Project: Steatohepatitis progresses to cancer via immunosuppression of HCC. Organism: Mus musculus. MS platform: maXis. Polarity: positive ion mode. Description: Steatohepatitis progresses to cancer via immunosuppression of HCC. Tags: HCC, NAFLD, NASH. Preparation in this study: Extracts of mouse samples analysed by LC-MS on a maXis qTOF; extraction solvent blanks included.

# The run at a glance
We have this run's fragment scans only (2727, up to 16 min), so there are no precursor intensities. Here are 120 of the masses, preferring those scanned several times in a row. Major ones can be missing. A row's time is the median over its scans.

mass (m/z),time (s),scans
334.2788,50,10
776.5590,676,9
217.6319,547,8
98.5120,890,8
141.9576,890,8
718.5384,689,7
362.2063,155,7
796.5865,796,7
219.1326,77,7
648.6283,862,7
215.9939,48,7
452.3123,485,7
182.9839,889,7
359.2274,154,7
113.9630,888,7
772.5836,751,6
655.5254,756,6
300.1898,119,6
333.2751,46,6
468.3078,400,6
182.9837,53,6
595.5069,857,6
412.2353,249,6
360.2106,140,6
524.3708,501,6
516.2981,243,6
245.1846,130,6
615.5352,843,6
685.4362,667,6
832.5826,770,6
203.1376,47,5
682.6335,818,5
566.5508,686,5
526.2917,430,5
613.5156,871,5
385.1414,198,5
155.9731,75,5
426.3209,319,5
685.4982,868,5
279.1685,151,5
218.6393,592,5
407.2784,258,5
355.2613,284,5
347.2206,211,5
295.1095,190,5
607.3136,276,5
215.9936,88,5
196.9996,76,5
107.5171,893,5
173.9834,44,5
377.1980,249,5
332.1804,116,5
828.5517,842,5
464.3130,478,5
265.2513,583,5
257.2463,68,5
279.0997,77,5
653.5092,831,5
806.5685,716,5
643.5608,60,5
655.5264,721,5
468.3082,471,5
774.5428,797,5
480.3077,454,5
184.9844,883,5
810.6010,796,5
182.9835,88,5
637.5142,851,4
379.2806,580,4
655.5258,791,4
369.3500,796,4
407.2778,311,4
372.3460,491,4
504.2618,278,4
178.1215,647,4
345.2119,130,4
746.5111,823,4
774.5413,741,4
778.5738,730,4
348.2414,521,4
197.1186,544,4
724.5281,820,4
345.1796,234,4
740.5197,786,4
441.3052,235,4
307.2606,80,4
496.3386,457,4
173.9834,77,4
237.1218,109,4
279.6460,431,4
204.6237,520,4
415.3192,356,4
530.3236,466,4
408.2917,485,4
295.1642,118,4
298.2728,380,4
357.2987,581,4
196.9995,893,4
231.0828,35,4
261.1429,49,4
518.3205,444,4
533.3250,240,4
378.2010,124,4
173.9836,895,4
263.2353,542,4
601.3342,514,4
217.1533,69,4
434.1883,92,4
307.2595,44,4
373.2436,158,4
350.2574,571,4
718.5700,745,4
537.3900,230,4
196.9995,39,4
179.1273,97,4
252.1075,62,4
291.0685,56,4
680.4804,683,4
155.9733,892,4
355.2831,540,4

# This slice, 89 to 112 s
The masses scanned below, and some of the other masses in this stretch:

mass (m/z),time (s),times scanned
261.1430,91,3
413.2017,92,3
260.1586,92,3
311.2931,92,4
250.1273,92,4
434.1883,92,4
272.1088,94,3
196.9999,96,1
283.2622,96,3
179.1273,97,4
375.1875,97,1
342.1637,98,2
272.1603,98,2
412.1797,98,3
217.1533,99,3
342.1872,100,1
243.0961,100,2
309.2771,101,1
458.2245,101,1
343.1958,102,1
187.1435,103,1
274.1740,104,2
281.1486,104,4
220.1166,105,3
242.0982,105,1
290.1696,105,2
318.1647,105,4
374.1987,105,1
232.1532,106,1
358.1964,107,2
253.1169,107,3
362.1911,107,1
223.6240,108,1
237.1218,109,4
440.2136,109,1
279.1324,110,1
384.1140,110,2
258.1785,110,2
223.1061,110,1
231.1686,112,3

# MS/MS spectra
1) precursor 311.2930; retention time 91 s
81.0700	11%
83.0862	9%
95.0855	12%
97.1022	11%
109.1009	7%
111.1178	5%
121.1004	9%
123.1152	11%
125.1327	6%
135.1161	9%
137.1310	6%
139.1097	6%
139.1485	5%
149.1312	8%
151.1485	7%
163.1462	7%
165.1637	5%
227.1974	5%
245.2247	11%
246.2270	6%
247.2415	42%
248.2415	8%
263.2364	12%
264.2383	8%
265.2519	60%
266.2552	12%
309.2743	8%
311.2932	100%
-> C20H39O2+; most likely C20H38O2 as [M+H]+. No structure assigned. (p = 0.96). Likely class: Fatty Acyls.
Peak assignments: 81.0700: C6H9+ | 83.0862: C6H11+ | 95.0855: C7H11+ | 109.1009: C8H13+ | 121.1004: C9H13+ | 123.1152: C9H15+ | 125.1327: C9H17+ | 135.1161: C10H15+ | 137.1310: C10H17+ | 139.1097: C9H15O+ | 139.1485: C10H19+ | 149.1312: C11H17+ | 151.1485: C11H19+ | 163.1462: C12H19+ | 165.1637: C12H21+ | 245.2247: C18H29+ | 247.2415: C18H31+ | 263.2364: C18H31O+ | 265.2519: C18H33O+ (C2H6O lost) | 311.2932: precursor

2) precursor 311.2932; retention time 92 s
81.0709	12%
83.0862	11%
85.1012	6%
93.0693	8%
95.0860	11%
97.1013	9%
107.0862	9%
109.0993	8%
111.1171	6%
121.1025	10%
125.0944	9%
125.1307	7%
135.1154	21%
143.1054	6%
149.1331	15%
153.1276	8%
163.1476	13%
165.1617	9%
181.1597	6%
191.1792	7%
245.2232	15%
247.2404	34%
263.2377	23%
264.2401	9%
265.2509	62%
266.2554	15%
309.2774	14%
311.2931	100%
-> Lipid FA 18:1 ethyl ester (C20H38O2, [M+H]+); chains and positions are not fixed. (p = 0.91).
Peak assignments: 83.0862: C6H11+ | 85.1012: C6H13+ | 93.0693: C7H9+ | 95.0860: C7H11+ | 97.1013: C7H13+ | 107.0862: C8H11+ | 109.0993: C8H13+ | 111.1171: C8H15+ | 125.0944: C8H13O+ | 125.1307: C9H17+ | 135.1154: C10H15+ | 143.1054: C8H15O2+ | 153.1276: C10H17O+ | 163.1476: C12H19+ | 165.1617: C12H21+ | 245.2232: C18H29+ | 247.2404: C18H31+ | 263.2377: C18H31O+ | 265.2509: C18H33O+ (C2H6O lost) | 311.2931: precursor

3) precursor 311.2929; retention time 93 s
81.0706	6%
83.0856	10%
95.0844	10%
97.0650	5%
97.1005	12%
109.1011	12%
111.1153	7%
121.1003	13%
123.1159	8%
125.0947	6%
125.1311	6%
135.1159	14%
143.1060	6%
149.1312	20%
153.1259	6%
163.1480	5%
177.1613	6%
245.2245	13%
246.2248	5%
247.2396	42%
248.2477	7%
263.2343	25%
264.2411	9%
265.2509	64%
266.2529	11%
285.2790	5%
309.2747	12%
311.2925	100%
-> C20H38O2, [M+H]+: FA 18:1 ethyl ester or an isomer (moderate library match). The chain is known only by its carbons and double bonds. Belongs to fatty acid ester.
Peak assignments: 81.0706: C6H9+ | 83.0856: C6H11+ | 95.0844: C7H11+ | 97.0650: C6H9O+ | 97.1005: C7H13+ | 109.1011: C8H13+ | 111.1153: C8H15+ | 121.1003: C9H13+ | 123.1159: C9H15+ | 125.0947: C8H13O+ | 125.1311: C9H17+ | 135.1159: C10H15+ | 143.1060: C8H15O2+ | 149.1312: C11H17+ | 153.1259: C10H17O+ | 163.1480: C12H19+ | 247.2396: C18H31+ | 265.2509: C18H33O+ (C2H6O lost) | 311.2925: precursor

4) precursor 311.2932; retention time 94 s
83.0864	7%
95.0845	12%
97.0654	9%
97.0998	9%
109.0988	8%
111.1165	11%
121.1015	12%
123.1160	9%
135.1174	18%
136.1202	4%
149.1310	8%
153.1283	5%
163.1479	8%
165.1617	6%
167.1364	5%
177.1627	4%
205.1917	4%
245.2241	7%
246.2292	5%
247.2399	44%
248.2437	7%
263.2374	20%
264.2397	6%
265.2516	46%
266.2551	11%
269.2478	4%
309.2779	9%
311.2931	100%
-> Level 3: C20H38O2 | [M+H]+ | FA 18:1 ethyl ester or isomer. (fatty acid ester).
Peak assignments: 83.0864: C6H11+ | 95.0845: C7H11+ | 97.0654: C6H9O+ | 97.0998: C7H13+ | 111.1165: C8H15+ | 121.1015: C9H13+ | 123.1160: C9H15+ | 135.1174: C10H15+ | 149.1310: C11H17+ | 163.1479: C12H19+ | 165.1617: C12H21+ | 247.2399: C18H31+ | 265.2516: C18H33O+ (C2H6O lost) | 311.2931: precursor

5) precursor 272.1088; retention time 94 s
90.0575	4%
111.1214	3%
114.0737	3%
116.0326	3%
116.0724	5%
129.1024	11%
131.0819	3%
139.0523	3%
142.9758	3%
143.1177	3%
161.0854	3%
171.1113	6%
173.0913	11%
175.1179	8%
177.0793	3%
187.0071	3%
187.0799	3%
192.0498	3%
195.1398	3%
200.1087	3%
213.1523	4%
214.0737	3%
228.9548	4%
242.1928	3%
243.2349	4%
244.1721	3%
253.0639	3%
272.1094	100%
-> Ion formula probably C10H19NNaO6+. Another ion of the same compound would help confirm this.

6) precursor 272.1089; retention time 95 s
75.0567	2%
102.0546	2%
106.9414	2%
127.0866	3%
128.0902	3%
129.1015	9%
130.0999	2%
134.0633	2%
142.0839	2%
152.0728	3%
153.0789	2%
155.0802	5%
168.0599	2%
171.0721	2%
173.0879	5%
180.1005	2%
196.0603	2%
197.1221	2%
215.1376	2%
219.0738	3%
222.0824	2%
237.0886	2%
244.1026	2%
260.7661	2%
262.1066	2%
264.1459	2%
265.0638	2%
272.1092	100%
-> Composition C10H19NNaO6+; not identified further. Another ion of the same compound would help confirm this.

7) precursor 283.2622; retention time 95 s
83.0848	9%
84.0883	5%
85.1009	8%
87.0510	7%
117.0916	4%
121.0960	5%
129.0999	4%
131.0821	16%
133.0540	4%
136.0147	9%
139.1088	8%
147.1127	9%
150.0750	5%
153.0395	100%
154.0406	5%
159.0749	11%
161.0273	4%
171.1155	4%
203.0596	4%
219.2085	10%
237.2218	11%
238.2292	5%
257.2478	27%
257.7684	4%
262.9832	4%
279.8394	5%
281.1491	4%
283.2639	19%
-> Low-mass fragments fit 85.1009 C6H13+, 83.0848 C6H11+.

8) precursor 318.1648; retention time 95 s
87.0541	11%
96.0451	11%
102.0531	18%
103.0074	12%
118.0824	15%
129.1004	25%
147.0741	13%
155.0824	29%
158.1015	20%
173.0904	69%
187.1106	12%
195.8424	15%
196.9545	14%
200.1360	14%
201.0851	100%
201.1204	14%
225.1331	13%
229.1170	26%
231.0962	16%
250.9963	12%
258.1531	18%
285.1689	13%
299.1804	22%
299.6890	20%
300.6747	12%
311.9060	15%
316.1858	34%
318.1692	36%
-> Ion formula probably C13H24N3O6+.

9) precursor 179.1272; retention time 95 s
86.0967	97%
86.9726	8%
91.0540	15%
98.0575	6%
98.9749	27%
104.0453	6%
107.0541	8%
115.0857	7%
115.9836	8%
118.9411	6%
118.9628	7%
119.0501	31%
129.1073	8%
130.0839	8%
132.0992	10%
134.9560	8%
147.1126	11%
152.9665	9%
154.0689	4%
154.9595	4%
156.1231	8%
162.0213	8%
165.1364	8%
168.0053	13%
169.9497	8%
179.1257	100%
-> Low-mass fragments fit 86.0967 C5H12N+. Commonly read as 86.0967 (leucine or isoleucine immonium), though other structures fit.

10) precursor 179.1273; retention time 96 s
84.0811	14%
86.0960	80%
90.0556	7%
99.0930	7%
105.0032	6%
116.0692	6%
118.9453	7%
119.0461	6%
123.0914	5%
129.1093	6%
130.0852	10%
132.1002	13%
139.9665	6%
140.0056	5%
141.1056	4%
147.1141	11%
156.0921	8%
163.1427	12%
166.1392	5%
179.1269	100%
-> Low-mass fragments fit 123.0914 C7H11N2+, 86.0960 C5H12N+, 84.0811 C5H10N+. Commonly read as 86.0960 (leucine or isoleucine immonium), 84.0811 (lysine or pipecolate immonium), though other structures fit.

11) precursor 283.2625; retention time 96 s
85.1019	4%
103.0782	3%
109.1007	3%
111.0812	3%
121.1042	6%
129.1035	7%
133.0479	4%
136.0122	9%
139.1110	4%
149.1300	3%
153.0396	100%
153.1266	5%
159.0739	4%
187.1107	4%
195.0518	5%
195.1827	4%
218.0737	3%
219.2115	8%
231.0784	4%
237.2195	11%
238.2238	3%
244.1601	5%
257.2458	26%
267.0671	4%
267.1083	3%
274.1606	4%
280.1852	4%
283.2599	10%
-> Ion formula probably C18H35O2+. Much of the strong signal is not assigned to this ion.

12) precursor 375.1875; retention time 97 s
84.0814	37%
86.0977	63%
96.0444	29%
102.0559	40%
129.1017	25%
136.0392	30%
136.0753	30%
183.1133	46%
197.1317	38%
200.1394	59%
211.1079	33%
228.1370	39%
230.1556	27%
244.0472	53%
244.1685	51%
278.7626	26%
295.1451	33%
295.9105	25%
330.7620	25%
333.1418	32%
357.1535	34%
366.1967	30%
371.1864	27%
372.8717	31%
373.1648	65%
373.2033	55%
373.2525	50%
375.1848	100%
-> Ion formula probably C15H27N4O7+. A better scan would help confirm this.

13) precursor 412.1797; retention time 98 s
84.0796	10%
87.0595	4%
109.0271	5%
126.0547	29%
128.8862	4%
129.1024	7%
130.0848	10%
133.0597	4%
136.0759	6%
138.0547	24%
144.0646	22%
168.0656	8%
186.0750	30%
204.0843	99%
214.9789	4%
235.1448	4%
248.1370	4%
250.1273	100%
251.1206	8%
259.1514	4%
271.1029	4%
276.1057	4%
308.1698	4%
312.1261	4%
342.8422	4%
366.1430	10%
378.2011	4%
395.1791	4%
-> C16H30NO11+; most likely C16H29NO11 as [M+H]+. No structure assigned. (p = 0.95). Likely class: Organooxygen compounds.
Peak assignments: 84.0796: C5H10N+ | 109.0271: C6H5O2+ | 126.0547: C6H8NO2+ | 130.0848: C6H12NO2+ | 136.0759: C8H10NO+ | 138.0547: C7H8NO2+ | 144.0646: C6H10NO3+ | 168.0656: C8H10NO3+ | 186.0750: C8H12NO4+ | 204.0843: C8H14NO5+ | 250.1273: C10H20NO6+ | 271.1029: C9H19O9+
Ranked candidates for C16H29NO11 [M+H]+: CCOC1OC(CO)C(O)C(OC2OC(CO)C(O)C(O)C2O)C1NC(C)=O (in silico), p=16% | CCOC1OC(CO)C(O)C(OC2OC(CO)C(O)C(O)C2NC(C)=O)C1O, p=3% | not listed, p=81%

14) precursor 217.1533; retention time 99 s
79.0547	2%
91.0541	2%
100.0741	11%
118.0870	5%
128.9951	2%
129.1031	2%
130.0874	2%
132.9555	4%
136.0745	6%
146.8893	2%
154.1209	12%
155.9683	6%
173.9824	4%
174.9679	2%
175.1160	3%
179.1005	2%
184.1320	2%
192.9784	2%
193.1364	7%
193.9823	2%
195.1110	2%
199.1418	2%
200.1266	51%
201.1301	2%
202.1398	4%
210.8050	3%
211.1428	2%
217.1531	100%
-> C10H21N2O3+; most likely C10H20N2O3 as [M+H]+. No structure assigned. (p = 0.95).
Peak assignments: 79.0547: C6H7+ | 100.0741: C5H10NO+ | 118.0870: C5H12NO2+ (C5H9NO lost) | 136.0745: C8H10NO+ | 154.1209: C9H16NO+ (CH5NO2 lost) | 199.1418: C10H19N2O2+ (H2O lost) | 200.1266: C10H18NO3+ (NH3 lost) | 217.1531: precursor
Ranked candidates for C10H20N2O3 [M+H]+: 2-(5-aminopentanoylamino)-3-methylbutanoic acid, CC(C)C(NC(=O)CCCCN)C(=O)O, p=18% | not listed, p=82%

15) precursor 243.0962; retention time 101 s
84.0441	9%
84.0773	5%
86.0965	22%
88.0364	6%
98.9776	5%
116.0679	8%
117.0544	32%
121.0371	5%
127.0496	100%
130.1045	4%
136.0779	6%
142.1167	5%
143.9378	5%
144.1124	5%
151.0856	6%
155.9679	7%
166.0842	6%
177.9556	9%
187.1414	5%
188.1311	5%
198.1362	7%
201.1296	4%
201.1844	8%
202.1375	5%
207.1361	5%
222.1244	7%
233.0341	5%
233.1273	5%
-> C10H15N2O5+; most likely C10H14N2O5 as [M+H]+. No structure assigned. (p = 0.90).
Peak assignments: 84.0441: C4H6NO+ | 86.0965: C5H12N+ | 117.0544: C5H9O3+ | 127.0496: C5H7N2O2+ | 151.0856: C8H11N2O+ (C2H4O4 lost) | 166.0842: C9H12NO2+ (CH3NO3 lost)
Ranked candidates for C10H14N2O5 [M+H]+: Thymidine, Cc1cn(C2CC(O)C(CO)O2)c(=O)[nH]c1=O, p=10% | not listed, p=90%

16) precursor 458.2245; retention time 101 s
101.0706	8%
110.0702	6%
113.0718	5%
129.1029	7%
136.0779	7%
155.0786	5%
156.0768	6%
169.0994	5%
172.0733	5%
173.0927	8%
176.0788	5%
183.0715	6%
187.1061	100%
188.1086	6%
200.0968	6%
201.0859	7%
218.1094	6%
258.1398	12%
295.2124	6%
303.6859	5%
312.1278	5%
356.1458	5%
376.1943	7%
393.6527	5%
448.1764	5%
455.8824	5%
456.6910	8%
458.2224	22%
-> Low-mass fragments fit 129.1029 C6H13N2O+, 101.0706 C4H9N2O+.

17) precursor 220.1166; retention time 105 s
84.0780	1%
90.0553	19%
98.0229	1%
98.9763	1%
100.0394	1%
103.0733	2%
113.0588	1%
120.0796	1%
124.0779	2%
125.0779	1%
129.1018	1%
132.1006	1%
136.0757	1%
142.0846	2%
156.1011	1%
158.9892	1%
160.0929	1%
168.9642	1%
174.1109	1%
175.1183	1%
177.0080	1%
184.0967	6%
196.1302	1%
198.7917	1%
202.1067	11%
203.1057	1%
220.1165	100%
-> C9H17NO5, [M+H]+: pantothenic acid or an isomer (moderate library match). CC(C)(CO)C(O)C(=O)NCCC(=O)O.
Peak assignments: 90.0553: C3H8NO2+ | 98.0229: C4H4NO2+ | 100.0394: C4H6NO2+ | 113.0588: C6H9O2+ | 142.0846: C7H12NO2+ (C2H6O3 lost) | 156.1011: C8H14NO2+ (CH2O2 + H2O lost) | 174.1109: C8H16NO3+ (CH2O2 lost) | 184.0967: C9H14NO3+ (2 H2O lost) | 202.1067: C9H16NO4+ (H2O lost) | 220.1165: precursor

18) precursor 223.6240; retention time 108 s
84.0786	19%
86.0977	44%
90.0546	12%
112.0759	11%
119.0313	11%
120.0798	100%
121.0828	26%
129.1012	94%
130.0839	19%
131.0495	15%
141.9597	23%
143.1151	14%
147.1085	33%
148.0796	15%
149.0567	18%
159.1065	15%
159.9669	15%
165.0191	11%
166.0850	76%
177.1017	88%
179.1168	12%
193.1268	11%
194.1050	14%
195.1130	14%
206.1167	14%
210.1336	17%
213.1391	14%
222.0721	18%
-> Not annotated.

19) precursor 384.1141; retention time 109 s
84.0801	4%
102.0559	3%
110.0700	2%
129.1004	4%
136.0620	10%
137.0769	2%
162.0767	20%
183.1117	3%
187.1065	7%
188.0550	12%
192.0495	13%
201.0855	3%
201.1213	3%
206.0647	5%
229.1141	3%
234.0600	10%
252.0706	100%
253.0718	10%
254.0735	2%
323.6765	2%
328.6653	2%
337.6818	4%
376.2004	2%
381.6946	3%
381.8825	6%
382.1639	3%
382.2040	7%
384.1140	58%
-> Tentative: S-N6-succinyladenosine (C14H17N5O8, [M+H]+), O=C(O)CC(Nc1ncnc2c1ncn2C1OC(CO)C(O)C1O)C(=O)O, or a close isomer. (Nucleosides, nucleotides, and analogues > Purine nucleosides).
Peak assignments: 136.0620: C5H6N5+ | 162.0767: C7H8N5+ | 384.1140: precursor

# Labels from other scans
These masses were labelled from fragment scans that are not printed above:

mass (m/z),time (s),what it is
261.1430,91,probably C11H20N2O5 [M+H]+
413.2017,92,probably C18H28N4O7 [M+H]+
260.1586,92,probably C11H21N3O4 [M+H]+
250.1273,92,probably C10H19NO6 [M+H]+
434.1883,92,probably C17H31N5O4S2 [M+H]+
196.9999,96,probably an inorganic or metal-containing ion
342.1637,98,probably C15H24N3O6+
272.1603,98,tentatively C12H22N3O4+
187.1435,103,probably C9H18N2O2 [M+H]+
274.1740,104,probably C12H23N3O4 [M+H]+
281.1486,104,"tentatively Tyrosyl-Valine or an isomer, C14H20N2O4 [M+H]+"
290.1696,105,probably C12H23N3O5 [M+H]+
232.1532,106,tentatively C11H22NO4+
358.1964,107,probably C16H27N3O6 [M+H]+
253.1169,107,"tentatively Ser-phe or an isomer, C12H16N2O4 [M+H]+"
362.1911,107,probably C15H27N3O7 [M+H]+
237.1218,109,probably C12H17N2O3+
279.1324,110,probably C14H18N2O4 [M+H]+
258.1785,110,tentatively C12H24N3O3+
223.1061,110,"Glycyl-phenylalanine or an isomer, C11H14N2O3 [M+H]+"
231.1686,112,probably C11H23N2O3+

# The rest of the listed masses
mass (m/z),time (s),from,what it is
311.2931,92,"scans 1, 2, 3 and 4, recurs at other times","FA 18:1 ethyl ester, C20H38O2 [M+H]+ (perhaps background, or a peak's tail)"
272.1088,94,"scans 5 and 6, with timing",probably [M+Na]+ of the molecule that gives 250.1273 (C10H19NO6)
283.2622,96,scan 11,tentatively C18H35O2+ (the spectrum may be mixed)
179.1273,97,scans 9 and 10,no label
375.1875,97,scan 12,tentatively C15H27N4O7+
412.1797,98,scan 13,probably C16H29NO11 [M+H]+
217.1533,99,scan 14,probably C10H20N2O3 [M+H]+
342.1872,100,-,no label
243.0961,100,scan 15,probably C10H14N2O5 [M+H]+
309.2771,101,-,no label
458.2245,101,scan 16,no label
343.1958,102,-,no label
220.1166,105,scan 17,"tentatively pantothenic acid or an isomer, C9H17NO5 [M+H]+"
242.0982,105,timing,probably [M+Na]+ of the molecule that gives 220.1166 (tentatively pantothenic acid or an isomer)
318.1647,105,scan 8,tentatively C13H24N3O6+
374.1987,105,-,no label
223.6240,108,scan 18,no label
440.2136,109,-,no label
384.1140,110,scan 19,"tentatively S-N6-succinyladenosine or an isomer, C14H17N5O8 [M+H]+"

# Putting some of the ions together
- At 92 s, 2 masses probably come from one molecule, C10H19NO6: 250.1273 [M+H]+ and 272.1088 [M+Na]+.
- At 105 s, 2 masses probably come from one molecule, tentatively pantothenic acid or an isomer (C9H17NO5): 220.1166 [M+H]+ and 242.0982 [M+Na]+.